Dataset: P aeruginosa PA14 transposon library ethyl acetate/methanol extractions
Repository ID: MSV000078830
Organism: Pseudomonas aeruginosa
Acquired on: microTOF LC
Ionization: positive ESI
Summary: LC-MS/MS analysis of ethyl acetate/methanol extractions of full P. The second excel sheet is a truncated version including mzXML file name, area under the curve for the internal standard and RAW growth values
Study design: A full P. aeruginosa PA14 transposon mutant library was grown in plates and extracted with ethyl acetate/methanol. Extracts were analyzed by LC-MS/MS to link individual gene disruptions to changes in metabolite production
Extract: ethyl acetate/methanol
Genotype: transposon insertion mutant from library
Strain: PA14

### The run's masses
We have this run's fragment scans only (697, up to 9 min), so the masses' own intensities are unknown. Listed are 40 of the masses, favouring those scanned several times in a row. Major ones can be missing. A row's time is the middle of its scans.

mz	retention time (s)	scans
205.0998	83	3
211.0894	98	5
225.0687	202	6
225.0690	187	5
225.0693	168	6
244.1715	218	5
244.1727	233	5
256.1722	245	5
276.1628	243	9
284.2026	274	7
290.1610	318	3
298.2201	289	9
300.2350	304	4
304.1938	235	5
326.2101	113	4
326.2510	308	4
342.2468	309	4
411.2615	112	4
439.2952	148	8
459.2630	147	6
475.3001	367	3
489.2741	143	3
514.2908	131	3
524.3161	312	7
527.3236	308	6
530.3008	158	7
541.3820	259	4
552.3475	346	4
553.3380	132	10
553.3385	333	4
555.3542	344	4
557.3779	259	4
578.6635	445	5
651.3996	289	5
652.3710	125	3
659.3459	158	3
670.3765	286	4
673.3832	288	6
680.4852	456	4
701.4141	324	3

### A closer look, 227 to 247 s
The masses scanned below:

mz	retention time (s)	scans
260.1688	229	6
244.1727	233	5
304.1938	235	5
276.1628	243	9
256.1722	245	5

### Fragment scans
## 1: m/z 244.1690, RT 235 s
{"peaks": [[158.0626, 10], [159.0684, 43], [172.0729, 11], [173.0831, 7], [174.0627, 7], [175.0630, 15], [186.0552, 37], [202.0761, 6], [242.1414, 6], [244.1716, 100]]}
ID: Tentatively HHQ, CCCCCCCc1cc(=O)c2ccccc2[nH]1 (C16H21NO, [M+H]+).

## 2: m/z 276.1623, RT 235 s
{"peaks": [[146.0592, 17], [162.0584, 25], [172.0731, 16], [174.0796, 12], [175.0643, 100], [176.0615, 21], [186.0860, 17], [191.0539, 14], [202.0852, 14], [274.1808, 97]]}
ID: Tentative composition C16H22NO3+. A better scan would help confirm this.

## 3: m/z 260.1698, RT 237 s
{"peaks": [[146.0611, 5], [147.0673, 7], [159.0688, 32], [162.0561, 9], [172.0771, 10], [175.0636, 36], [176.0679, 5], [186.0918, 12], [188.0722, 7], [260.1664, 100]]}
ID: Likely calcium adduct ion: CaC15H26N+. Confidence 0.70.

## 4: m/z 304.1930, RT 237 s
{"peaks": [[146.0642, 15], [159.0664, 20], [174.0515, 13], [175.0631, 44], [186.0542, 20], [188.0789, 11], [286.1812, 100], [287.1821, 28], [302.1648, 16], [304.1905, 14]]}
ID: Tentative composition C18H26NO3+. Confidence 0.53.
Peaks:
286.1812 C18H24NO2+ (loss of H2O)
304.1905 precursor

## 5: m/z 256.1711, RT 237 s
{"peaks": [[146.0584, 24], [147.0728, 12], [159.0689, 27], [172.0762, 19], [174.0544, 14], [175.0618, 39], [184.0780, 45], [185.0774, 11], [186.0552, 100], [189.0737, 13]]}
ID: Tentative composition C17H22NO+. May be an in-source fragment. Some main peaks are unassigned, so the spectrum may be mixed.

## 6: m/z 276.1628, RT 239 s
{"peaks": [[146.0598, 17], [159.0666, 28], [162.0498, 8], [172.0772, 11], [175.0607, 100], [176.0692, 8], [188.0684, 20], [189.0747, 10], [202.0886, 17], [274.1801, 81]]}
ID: Likely formula C16H21NO3 ([M+H]+, ion C16H22NO3+). Confidence 0.87. Likely class: Quinolines and derivatives.
Ranked candidates:
2-heptyl-1,3-dihydroxyquinolin-4-one, CCCCCCCc1c(O)c(=O)c2ccccc2n1O as [M+H]+, p=0.14
1-hydroxy-2-(7-hydroxyheptyl)quinolin-1-ium-4-ol, OCCCCCCCc1cc(O)c2ccccc2[n+]1O as [M+H]+, p=0.11
3-hydroxy-2-(7-hydroxyheptyl)-1H-quinolin-4-one, OCCCCCCCc1nc2ccccc2c(O)c1O as [M+H]+ (in silico), p=0.11
something else, p=0.64
Peaks:
146.0598 C9H8NO+
172.0772 C11H10NO+
176.0692 C10H10NO2+
188.0684 C11H10NO2+ (loss of C5H12O)
202.0886 C12H12NO2+ (loss of C4H10O)

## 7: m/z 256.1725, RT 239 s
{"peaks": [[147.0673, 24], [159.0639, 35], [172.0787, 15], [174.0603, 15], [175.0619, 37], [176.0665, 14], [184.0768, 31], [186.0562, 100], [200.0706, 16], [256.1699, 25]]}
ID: Likely calcium adduct ion: CaC13H28O2+. May be an in-source fragment. Confidence 0.89.

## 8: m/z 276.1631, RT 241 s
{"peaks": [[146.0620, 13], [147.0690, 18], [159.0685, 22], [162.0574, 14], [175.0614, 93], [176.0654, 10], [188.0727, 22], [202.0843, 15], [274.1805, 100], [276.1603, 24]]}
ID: Likely formula C16H21NO3 ([M+H]+, ion C16H22NO3+). Confidence 0.84. Likely class: Quinolines and derivatives. A better scan would help confirm this.
Ranked candidates:
2-heptyl-1,3-dihydroxyquinolin-4-one, CCCCCCCc1c(O)c(=O)c2ccccc2n1O as [M+H]+, p=0.13
1-hydroxy-2-(7-hydroxyheptyl)quinolin-1-ium-4-ol, OCCCCCCCc1cc(O)c2ccccc2[n+]1O as [M+H]+, p=0.10
3-hydroxy-2-(7-hydroxyheptyl)-1H-quinolin-4-one, OCCCCCCCc1nc2ccccc2c(O)c1O as [M+H]+ (in silico), p=0.09
something else, p=0.68
Peaks:
188.0727 C11H10NO2+ (loss of C5H12O)
202.0843 C12H12NO2+ (loss of C4H10O)
276.1603 precursor

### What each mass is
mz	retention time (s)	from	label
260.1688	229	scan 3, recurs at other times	probably a calcium adduct ion (perhaps background, or a peak's tail)
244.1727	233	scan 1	tentatively HHQ, C16H21NO [M+H]+
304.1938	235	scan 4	tentatively C18H26NO3+
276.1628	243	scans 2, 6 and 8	probably C16H21NO3 [M+H]+
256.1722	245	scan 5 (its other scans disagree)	tentatively C17H22NO+ (the spectrum may be mixed)